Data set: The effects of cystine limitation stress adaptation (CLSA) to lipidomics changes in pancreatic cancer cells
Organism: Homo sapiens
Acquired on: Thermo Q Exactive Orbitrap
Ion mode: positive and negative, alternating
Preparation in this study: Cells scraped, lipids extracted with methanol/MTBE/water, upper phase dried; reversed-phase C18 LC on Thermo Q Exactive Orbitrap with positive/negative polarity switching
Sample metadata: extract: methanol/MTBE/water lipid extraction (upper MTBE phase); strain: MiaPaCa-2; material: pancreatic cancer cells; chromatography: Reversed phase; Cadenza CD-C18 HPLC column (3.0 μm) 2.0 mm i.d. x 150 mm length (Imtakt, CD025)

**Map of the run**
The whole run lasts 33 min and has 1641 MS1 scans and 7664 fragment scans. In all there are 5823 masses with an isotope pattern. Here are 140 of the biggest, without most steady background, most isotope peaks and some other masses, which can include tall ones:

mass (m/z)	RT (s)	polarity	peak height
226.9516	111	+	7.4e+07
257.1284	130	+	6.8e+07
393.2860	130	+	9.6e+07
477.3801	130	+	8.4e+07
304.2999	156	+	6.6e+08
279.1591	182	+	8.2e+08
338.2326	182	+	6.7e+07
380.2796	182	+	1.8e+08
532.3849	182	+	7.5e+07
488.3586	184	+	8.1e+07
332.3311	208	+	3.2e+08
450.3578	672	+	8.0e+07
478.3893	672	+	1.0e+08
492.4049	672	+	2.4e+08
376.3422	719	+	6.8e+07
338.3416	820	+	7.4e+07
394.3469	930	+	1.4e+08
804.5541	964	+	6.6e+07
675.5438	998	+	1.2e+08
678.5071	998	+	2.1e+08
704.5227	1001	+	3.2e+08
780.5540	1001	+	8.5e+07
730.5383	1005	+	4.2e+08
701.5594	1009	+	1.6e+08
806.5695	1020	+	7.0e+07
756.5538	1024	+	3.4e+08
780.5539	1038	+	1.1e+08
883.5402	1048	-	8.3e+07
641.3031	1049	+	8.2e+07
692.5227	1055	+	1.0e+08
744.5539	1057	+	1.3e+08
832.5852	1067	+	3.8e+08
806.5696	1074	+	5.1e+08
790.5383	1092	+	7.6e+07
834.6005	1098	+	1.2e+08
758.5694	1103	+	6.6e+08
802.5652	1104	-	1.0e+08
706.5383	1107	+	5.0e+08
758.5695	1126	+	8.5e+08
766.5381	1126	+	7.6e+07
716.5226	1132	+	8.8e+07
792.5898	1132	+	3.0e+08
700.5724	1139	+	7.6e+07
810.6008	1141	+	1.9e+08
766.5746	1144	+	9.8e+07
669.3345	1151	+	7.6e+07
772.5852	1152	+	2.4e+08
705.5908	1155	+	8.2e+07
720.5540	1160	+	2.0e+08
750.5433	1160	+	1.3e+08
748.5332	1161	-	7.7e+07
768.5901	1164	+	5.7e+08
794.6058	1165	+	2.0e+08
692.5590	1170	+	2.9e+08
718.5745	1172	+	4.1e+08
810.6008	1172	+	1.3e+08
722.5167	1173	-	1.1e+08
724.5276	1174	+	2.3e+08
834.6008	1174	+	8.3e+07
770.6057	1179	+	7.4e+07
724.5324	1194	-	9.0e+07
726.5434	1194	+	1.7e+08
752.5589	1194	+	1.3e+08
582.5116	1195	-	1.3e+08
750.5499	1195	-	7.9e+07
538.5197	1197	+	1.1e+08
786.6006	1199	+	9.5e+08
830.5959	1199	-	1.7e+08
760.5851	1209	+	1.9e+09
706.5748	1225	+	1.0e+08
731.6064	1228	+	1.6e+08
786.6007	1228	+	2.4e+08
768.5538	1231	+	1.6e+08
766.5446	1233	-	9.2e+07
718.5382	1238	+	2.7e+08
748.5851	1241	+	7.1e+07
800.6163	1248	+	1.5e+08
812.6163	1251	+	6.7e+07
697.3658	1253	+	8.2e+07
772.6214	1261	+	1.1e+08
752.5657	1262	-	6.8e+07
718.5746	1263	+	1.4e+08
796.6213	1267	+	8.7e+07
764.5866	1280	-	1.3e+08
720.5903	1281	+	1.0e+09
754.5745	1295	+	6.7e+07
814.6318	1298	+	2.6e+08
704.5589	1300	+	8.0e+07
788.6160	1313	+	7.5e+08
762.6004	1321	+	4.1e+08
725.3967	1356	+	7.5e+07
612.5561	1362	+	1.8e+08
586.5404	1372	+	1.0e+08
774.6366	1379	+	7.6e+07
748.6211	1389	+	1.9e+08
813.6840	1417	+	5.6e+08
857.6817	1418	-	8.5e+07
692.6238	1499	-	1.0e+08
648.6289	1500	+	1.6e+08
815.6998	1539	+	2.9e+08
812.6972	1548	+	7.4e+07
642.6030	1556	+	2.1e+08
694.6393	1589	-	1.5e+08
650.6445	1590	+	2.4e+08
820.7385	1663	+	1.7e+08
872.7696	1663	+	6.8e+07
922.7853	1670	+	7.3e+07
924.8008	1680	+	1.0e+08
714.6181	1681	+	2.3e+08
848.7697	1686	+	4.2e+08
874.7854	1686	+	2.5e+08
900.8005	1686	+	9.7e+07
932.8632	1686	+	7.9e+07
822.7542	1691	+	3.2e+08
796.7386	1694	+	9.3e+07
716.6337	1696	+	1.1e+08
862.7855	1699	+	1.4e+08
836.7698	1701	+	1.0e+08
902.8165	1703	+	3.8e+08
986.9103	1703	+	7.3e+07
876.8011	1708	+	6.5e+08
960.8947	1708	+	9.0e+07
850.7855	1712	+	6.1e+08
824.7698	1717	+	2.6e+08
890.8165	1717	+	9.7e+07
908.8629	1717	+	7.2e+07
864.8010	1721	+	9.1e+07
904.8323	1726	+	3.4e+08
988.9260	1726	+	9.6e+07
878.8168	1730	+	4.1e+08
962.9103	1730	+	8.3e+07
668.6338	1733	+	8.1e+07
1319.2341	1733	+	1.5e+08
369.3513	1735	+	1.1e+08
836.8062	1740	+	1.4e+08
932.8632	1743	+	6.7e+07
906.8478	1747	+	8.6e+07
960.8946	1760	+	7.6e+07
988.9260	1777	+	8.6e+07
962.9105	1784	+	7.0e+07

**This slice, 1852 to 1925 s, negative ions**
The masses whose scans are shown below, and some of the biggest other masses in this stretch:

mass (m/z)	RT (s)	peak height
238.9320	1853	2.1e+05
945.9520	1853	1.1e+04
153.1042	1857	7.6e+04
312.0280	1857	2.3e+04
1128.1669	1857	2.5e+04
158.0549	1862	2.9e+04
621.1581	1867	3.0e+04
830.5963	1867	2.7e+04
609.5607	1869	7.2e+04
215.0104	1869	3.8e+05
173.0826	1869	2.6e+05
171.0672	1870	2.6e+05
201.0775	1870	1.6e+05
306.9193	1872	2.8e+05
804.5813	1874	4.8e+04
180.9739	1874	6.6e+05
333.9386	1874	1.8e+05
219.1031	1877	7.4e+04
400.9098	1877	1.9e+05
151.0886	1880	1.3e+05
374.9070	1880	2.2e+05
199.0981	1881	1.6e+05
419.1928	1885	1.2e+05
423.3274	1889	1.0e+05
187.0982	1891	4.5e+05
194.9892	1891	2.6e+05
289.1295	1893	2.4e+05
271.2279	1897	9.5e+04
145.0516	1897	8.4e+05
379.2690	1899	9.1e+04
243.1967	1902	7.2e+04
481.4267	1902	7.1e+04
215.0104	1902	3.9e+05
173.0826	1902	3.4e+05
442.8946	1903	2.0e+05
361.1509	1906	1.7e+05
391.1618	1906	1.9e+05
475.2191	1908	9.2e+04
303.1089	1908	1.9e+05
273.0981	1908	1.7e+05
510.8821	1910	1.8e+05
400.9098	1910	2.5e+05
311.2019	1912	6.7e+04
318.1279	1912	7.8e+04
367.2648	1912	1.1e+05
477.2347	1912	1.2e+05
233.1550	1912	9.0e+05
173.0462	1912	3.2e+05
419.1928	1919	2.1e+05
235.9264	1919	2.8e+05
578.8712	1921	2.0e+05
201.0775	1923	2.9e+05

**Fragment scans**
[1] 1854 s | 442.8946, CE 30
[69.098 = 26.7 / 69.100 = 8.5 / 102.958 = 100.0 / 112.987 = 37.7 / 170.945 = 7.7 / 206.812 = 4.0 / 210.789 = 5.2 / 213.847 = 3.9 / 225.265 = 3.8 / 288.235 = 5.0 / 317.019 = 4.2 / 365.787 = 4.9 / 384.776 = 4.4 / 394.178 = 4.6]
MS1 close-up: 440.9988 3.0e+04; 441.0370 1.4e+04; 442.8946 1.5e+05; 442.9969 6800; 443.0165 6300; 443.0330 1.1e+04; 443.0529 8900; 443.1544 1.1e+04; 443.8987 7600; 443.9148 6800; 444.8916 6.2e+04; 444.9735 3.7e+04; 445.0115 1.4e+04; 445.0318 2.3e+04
Reads as inorganic or metal-containing ion.

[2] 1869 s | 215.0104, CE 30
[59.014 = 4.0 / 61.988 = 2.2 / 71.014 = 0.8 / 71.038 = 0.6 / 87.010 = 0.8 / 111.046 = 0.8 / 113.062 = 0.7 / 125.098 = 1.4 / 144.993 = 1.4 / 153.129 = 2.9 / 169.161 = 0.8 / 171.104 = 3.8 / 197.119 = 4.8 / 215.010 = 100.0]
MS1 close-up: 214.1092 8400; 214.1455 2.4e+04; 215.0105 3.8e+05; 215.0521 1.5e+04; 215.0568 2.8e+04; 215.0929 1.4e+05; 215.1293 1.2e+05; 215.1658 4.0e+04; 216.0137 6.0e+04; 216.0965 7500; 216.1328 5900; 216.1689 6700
Small ions: 87.010 C3H3O3-, 71.014 C3H3O2-, 59.014 C2H3O2-. No confident formula. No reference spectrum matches.

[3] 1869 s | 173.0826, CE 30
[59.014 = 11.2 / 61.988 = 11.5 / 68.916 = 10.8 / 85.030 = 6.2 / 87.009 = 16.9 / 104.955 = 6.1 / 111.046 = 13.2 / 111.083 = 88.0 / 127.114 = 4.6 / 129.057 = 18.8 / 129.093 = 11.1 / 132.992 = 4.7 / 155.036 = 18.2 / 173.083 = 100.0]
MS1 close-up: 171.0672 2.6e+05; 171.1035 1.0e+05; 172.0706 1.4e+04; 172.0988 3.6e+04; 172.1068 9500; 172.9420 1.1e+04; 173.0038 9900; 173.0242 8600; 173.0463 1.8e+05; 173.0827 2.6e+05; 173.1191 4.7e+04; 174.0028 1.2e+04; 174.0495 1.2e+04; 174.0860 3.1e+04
Composition C8H13O4-; not identified further.
Fragment ions: m/z 59.014 C2H3O2- | m/z 85.030 C4H5O2- (C4H8O2 lost) | m/z 87.009 C3H3O3- (C5H10O lost) | m/z 111.083 C7H11O- (CH2O3 lost) | m/z 129.057 C6H9O3- (C2H4O lost) | m/z 129.093 C7H13O2- (CO2 lost) | m/z 173.083 precursor

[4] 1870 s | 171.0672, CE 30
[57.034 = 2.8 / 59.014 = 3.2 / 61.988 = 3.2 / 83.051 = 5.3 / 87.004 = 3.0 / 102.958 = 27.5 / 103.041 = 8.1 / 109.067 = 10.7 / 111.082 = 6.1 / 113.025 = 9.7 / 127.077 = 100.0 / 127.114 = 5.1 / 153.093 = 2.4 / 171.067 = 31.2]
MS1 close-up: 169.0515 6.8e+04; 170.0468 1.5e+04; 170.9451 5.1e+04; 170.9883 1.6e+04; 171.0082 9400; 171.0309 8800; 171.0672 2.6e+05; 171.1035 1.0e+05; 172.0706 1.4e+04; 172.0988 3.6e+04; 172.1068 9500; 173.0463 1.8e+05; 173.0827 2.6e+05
Tentative composition C8H11O4-. The call may need more than this one scan.
Fragment ions: m/z 83.051 C5H7O- (C3H4O3 lost) | m/z 103.041 C4H7O3- (C4H4O lost) | m/z 109.067 C7H9O- (CH2O3 lost) | m/z 113.025 C5H5O3- (C3H6O lost) | m/z 127.077 C7H11O2- (CO2 lost) | m/z 171.067 precursor

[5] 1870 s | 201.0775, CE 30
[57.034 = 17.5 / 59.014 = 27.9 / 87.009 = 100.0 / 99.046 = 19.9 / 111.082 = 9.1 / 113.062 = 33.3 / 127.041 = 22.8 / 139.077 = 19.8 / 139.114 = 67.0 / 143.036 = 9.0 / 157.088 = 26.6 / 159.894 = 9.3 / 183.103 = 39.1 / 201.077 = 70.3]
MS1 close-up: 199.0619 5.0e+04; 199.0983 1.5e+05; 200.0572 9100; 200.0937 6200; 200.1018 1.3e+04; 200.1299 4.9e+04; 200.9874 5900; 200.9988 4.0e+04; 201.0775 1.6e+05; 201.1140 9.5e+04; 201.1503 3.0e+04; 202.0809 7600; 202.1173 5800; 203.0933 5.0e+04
Tentative composition C9H13O5-. The spectrum may be mixed.
Fragment ions: m/z 57.034 C3H5O- | m/z 59.014 C2H3O2- | m/z 87.009 C3H3O3- | m/z 99.046 C5H7O2- | m/z 111.082 C7H11O- (C2H2O4 lost) | m/z 127.041 C6H7O3- (C3H6O2 lost) | m/z 139.077 C8H11O2- (CH2O3 lost) | m/z 143.036 C6H7O4- (C3H6O lost) | m/z 157.088 C8H13O3- (CO2 lost) | m/z 201.077 precursor

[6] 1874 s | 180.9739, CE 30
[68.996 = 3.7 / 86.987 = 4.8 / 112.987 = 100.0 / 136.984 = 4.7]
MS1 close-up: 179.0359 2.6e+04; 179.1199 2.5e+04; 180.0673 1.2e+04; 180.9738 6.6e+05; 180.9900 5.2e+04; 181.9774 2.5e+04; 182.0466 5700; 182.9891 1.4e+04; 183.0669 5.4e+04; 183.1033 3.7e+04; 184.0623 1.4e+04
Reads as inorganic or metal-containing ion.

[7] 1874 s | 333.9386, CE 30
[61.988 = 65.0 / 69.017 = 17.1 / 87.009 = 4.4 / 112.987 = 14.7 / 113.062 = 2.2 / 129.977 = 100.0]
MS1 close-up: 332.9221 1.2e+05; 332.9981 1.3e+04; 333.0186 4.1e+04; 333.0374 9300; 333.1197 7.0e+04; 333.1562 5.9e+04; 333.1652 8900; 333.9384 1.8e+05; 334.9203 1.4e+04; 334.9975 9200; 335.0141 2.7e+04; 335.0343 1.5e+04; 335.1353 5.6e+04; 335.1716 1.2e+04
Likely salt cluster ion: C4H4NO11Na4-.

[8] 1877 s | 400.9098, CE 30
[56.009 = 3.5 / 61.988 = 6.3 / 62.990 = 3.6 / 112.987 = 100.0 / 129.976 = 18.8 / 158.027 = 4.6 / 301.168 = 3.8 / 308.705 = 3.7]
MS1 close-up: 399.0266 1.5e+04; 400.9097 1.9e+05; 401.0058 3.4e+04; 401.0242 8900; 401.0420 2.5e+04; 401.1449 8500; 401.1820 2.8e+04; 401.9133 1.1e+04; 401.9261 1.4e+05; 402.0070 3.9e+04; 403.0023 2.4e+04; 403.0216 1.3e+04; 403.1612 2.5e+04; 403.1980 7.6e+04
Reads as inorganic or metal-containing ion.

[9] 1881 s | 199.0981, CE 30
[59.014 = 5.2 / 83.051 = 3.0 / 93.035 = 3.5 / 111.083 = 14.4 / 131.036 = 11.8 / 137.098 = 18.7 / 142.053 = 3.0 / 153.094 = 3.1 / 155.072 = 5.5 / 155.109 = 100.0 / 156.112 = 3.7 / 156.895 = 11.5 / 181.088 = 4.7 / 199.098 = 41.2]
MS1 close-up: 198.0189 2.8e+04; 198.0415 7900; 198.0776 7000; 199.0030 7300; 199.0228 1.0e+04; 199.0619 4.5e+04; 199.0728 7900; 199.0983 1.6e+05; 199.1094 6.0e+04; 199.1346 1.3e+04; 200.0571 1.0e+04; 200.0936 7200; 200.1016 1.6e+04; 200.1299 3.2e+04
Tentative composition C10H15O4-. The call may need more than this one scan.
Fragment ions: m/z 59.014 C2H3O2- | m/z 111.083 C7H11O- (C3H4O3 lost) | m/z 131.036 C5H7O4- (C5H8 lost) | m/z 137.098 C9H13O- (CH2O3 lost) | m/z 155.072 C8H11O3- (C2H4O lost) | m/z 155.109 C9H15O2- (CO2 lost) | m/z 181.088 C10H13O3- (H2O lost) | m/z 199.098 precursor

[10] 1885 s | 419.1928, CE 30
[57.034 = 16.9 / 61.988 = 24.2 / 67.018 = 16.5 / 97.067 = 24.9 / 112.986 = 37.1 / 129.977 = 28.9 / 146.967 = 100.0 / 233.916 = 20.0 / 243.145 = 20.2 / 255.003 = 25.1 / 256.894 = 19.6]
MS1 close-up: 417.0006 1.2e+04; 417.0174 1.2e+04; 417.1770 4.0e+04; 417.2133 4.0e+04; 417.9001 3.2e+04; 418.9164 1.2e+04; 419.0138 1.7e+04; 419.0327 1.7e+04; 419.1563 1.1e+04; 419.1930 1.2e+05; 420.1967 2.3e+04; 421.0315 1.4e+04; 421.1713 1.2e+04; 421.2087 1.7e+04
Small ions: 97.067 C6H9O-, 57.034 C3H5O-. No confident formula. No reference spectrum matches.

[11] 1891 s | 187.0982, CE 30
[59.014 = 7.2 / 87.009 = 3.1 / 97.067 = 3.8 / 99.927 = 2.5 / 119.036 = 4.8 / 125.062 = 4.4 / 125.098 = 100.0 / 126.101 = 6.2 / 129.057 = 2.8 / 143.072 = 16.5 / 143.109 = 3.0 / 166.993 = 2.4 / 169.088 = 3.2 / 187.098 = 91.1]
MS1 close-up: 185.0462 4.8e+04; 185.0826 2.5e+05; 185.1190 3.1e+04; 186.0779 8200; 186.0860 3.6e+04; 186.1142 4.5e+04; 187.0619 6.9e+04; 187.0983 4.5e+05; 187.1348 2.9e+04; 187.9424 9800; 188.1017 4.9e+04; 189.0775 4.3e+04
Tentative composition C9H15O4-. The call may need more than this one scan.
Fragment ions: m/z 59.014 C2H3O2- | m/z 125.062 C7H9O2- (C2H6O2 lost) | m/z 125.098 C8H13O- (CH2O3 lost) | m/z 143.072 C7H11O3- (C2H4O lost) | m/z 187.098 precursor

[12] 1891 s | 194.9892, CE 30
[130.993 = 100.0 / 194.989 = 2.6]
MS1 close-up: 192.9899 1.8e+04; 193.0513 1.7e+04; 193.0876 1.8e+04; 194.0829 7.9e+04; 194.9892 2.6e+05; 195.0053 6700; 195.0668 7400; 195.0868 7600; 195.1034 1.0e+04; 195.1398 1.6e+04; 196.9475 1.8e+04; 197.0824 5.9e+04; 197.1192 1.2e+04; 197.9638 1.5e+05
Tentative composition C4HF6O2-. Another ion of the same compound would help confirm this.
Fragment ions: m/z 130.993 C3F5- (CHFO2 lost) | m/z 194.989 precursor

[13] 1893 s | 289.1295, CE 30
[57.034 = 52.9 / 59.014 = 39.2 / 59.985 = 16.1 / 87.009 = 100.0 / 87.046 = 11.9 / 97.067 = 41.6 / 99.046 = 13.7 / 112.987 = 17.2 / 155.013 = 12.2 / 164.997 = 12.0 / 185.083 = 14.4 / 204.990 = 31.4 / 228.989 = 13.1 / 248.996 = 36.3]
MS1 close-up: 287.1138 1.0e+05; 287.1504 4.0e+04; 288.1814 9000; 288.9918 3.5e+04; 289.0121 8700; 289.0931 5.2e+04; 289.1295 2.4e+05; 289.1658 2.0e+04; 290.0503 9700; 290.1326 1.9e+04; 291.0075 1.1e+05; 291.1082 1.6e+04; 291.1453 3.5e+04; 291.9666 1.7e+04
Tentative composition C13H21O7-.
Fragment ions: m/z 57.034 C3H5O- | m/z 59.014 C2H3O2- | m/z 87.009 C3H3O3- | m/z 87.046 C4H7O2- | m/z 97.067 C6H9O- | m/z 99.046 C5H7O2- | m/z 185.083 C9H13O4-

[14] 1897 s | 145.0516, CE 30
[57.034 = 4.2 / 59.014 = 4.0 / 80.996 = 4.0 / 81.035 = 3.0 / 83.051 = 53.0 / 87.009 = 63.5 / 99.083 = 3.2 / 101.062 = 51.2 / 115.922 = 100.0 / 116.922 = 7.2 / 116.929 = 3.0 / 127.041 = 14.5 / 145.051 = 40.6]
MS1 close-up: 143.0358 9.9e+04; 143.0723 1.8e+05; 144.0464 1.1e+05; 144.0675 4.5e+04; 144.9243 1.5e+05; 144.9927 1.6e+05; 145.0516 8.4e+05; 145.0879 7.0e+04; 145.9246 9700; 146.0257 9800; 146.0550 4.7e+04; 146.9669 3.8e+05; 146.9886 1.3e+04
Tentative composition C6H9O4-.
Fragment ions: m/z 57.034 C3H5O- (C3H4O3 lost) | m/z 59.014 C2H3O2- (C4H6O2 lost) | m/z 83.051 C5H7O- (CH2O3 lost) | m/z 87.009 C3H3O3- (C3H6O lost) | m/z 101.062 C5H9O2- (CO2 lost) | m/z 127.041 C6H7O3- (H2O lost) | m/z 145.051 precursor

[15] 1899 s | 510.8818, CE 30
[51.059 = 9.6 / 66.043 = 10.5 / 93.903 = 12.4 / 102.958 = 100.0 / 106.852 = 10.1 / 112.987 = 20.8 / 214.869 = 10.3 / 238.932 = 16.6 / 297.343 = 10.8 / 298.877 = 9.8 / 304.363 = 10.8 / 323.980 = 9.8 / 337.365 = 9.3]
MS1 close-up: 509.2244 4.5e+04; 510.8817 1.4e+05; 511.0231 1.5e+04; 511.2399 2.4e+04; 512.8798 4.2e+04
Reads as inorganic or metal-containing ion.

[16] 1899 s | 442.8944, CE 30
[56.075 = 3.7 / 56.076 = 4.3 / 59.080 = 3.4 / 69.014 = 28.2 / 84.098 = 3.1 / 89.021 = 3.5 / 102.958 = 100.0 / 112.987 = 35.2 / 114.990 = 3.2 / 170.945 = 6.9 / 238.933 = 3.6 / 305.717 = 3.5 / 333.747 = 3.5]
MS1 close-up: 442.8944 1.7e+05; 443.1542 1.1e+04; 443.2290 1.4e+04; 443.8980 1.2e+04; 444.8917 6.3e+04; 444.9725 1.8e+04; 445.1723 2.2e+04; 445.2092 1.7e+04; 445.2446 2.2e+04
Reads as inorganic or metal-containing ion.

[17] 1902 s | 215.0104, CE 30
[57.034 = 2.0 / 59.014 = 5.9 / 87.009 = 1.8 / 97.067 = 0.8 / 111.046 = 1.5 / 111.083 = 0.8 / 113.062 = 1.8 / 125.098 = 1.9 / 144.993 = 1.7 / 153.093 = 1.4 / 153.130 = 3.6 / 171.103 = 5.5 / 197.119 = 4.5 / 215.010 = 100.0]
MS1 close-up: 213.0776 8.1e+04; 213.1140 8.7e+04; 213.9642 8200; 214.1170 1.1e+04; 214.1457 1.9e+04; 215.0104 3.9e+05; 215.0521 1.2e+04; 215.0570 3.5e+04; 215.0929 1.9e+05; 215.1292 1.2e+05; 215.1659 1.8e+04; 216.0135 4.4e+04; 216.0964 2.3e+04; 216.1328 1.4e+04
Small ions: 87.009 C3H3O3-, 59.014 C2H3O2-, 57.034 C3H5O-. No confident formula. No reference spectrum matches.

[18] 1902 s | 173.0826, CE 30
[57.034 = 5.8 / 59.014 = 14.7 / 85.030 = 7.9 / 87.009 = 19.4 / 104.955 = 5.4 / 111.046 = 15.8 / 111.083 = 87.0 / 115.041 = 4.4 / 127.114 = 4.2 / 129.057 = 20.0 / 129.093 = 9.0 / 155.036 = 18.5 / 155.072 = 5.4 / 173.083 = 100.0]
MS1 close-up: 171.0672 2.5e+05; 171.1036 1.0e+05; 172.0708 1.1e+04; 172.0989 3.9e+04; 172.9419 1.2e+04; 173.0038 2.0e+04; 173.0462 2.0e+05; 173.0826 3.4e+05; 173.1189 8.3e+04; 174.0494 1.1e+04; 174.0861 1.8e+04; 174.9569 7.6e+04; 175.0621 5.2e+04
Ion C8H13O4-, likely [M-H]- of C8H14O4; structure open.
Fragment ions: m/z 57.034 C3H5O- | m/z 59.014 C2H3O2- | m/z 85.030 C4H5O2- (C4H8O2 lost) | m/z 87.009 C3H3O3- (C5H10O lost) | m/z 111.046 C6H7O2- (C2H6O2 lost) | m/z 111.083 C7H11O- (CH2O3 lost) | m/z 115.041 C5H7O3- (C3H6O lost) | m/z 129.057 C6H9O3- (C2H4O lost) | m/z 129.093 C7H13O2- (CO2 lost) | m/z 155.072 C8H11O3- (H2O lost) | m/z 173.083 precursor

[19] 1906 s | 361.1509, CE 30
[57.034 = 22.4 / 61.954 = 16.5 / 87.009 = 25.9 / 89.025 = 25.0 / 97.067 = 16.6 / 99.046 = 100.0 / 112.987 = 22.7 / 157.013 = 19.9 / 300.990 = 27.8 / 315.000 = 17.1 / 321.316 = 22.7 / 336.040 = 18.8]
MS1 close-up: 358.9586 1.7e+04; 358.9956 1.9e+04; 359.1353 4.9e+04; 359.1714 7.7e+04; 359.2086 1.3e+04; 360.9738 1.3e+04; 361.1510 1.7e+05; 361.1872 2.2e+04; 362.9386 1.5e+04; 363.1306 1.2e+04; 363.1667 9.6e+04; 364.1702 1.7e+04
Small ions: 89.025 C3H5O3-, 87.009 C3H3O3-, 57.034 C3H5O-. No confident formula. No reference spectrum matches.

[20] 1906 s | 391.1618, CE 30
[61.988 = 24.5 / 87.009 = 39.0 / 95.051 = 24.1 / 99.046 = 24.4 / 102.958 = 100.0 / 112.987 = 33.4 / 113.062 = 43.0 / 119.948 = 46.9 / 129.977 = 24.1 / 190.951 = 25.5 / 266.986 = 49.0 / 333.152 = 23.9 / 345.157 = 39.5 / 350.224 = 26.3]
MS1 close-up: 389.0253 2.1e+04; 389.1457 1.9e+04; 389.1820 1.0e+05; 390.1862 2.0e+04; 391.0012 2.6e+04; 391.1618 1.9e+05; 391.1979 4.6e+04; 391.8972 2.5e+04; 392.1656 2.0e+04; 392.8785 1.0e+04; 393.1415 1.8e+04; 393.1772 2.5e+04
Mass differences fit CH2O2 to 345.157. Small ions: 87.009 C3H3O3-. No confident formula. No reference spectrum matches.

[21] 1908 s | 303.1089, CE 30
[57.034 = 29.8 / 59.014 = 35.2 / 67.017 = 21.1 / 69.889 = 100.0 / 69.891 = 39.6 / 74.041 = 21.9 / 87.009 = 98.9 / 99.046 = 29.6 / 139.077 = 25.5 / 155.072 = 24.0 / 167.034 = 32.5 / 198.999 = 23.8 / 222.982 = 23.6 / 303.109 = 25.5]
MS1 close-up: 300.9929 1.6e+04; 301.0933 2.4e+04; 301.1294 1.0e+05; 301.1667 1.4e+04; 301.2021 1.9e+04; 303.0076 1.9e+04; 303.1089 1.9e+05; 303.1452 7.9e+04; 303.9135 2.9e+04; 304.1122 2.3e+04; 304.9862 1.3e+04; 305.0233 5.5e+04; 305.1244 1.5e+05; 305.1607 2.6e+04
Tentative composition C13H19O8-.

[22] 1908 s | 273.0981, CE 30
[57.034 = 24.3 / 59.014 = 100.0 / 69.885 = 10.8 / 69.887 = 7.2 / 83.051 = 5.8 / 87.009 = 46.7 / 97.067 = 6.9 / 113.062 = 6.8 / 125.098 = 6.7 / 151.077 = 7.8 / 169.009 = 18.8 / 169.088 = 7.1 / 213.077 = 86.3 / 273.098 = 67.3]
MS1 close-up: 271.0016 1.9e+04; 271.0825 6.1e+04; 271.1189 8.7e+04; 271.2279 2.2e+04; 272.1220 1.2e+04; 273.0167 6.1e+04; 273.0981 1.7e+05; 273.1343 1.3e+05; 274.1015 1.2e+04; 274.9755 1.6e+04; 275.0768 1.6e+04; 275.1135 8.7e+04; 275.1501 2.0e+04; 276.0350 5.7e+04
Composition C12H17O7-; not identified further.
Fragment ions: m/z 57.034 C3H5O- | m/z 59.014 C2H3O2- | m/z 83.051 C5H7O- | m/z 87.009 C3H3O3- | m/z 125.098 C8H13O- | m/z 151.077 C9H11O2- | m/z 169.088 C9H13O3- | m/z 213.077 C10H13O5- (C2H4O2 lost) | m/z 273.098 precursor

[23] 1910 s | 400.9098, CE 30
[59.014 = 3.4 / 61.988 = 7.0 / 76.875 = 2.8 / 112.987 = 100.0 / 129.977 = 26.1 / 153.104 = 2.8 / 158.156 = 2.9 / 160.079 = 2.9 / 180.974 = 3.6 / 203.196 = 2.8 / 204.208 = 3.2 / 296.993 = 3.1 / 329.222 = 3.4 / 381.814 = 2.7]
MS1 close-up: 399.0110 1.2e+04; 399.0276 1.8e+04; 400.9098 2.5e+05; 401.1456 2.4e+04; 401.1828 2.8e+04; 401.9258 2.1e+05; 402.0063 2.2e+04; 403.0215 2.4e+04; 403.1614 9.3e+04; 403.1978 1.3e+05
Reads as inorganic or metal-containing ion.

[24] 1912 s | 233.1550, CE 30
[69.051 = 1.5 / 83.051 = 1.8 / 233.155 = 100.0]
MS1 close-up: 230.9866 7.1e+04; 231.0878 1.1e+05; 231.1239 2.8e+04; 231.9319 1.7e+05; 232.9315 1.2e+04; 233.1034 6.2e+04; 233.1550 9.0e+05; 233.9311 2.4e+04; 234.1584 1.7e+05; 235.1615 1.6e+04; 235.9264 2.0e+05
Tentative composition C15H21O2-. This scan alone may not settle the call.
Fragment ions: m/z 83.051 C5H7O- | m/z 233.155 precursor

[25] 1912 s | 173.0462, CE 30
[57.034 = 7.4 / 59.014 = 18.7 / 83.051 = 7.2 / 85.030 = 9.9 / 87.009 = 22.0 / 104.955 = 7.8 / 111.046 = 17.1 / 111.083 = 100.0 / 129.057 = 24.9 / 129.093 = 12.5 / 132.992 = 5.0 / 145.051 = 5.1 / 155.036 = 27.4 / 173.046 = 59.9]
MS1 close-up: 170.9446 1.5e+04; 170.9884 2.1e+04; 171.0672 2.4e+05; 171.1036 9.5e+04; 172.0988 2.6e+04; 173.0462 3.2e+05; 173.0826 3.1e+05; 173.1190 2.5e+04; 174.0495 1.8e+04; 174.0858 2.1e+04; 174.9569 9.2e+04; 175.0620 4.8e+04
Composition C7H9O5-; not identified further. The spectrum may be mixed.

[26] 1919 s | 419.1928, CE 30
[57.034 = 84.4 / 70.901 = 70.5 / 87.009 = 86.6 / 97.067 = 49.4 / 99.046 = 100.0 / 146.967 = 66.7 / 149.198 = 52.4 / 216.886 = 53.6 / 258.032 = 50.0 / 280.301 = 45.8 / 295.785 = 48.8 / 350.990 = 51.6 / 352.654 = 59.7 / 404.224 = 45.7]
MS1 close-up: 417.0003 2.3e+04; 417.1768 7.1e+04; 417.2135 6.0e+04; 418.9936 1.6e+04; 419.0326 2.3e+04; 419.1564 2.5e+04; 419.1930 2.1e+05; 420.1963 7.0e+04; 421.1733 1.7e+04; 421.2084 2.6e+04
Tentative composition C19H31O10-. This scan alone may not settle the call. Some main peaks are unassigned, so the spectrum may be mixed.

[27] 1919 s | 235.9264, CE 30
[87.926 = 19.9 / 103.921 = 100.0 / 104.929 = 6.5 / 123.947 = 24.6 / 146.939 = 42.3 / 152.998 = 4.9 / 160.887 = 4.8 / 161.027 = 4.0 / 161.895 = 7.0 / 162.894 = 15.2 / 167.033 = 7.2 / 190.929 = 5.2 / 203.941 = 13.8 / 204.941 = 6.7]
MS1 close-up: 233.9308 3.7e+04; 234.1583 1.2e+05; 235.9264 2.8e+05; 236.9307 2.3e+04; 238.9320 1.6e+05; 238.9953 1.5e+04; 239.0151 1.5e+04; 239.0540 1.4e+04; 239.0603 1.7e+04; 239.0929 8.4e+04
Reads as inorganic or metal-containing ion.

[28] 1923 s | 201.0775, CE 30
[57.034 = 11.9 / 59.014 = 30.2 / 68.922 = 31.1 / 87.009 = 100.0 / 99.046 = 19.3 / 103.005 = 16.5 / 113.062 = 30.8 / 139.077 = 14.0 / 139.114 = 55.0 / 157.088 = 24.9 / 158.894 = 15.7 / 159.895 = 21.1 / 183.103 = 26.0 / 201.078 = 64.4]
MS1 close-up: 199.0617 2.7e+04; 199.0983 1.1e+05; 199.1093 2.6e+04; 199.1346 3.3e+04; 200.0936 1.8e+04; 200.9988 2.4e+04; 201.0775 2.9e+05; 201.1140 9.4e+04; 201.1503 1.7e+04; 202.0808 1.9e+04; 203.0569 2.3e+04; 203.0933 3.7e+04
Tentative composition C9H13O5-.
Fragment ions: m/z 57.034 C3H5O- | m/z 59.014 C2H3O2- | m/z 87.009 C3H3O3- | m/z 103.005 C3H3O4- (C6H10O lost) | m/z 113.062 C6H9O2- (C3H4O3 lost) | m/z 139.077 C8H11O2- (CH2O3 lost) | m/z 157.088 C8H13O3- (CO2 lost) | m/z 201.078 precursor

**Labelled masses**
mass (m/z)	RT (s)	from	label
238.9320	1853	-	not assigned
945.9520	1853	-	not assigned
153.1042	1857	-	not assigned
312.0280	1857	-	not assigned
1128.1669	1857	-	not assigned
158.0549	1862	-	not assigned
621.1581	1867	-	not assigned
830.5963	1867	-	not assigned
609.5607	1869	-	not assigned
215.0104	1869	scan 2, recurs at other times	not assigned (perhaps background, or a peak's tail)
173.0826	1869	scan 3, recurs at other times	C8H13O4- (perhaps background, or a peak's tail)
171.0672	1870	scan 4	tentatively C8H11O4-
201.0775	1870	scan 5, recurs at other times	tentatively C9H13O5- (the spectrum may be mixed) (perhaps background, or a peak's tail)
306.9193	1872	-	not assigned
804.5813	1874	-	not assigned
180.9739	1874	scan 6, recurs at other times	probably an inorganic or metal-containing ion (perhaps background, or a peak's tail)
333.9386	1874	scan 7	probably a salt cluster ion
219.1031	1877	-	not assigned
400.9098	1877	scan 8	probably an inorganic or metal-containing ion
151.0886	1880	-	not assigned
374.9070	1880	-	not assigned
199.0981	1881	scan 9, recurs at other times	tentatively C10H15O4- (perhaps background, or a peak's tail)
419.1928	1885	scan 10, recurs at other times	not assigned (perhaps background, or a peak's tail)
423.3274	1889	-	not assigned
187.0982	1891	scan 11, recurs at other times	tentatively C9H15O4- (perhaps background, or a peak's tail)
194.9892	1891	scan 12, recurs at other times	tentatively C4HF6O2- (perhaps background, or a peak's tail)
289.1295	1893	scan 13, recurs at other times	tentatively C13H21O7- (perhaps background, or a peak's tail)
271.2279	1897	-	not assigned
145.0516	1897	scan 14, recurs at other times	tentatively C6H9O4- (perhaps background, or a peak's tail)
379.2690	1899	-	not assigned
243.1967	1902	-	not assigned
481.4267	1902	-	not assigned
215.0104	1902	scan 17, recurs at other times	not assigned (perhaps background, or a peak's tail)
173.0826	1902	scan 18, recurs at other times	probably C8H14O4 [M-H]- (perhaps background, or a peak's tail)
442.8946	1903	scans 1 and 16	probably an inorganic or metal-containing ion
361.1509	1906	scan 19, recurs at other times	not assigned (perhaps background, or a peak's tail)
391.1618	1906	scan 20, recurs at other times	not assigned (perhaps background, or a peak's tail)
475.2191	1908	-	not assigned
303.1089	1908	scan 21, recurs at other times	tentatively C13H19O8- (perhaps background, or a peak's tail)
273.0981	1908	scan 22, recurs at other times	C12H17O7- (perhaps background, or a peak's tail)
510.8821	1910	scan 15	probably an inorganic or metal-containing ion
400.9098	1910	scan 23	probably an inorganic or metal-containing ion
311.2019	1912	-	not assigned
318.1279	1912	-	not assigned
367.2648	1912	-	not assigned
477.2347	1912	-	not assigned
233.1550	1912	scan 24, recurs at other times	tentatively C15H21O2- (perhaps background, or a peak's tail)
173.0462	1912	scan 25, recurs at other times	probably C7H9O5- (the spectrum may be mixed) (perhaps background, or a peak's tail)
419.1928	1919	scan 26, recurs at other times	tentatively C19H31O10- (the spectrum may be mixed) (perhaps background, or a peak's tail)
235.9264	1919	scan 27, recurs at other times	probably an inorganic or metal-containing ion (perhaps background, or a peak's tail)
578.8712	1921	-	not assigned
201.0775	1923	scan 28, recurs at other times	tentatively C9H13O5- (perhaps background, or a peak's tail)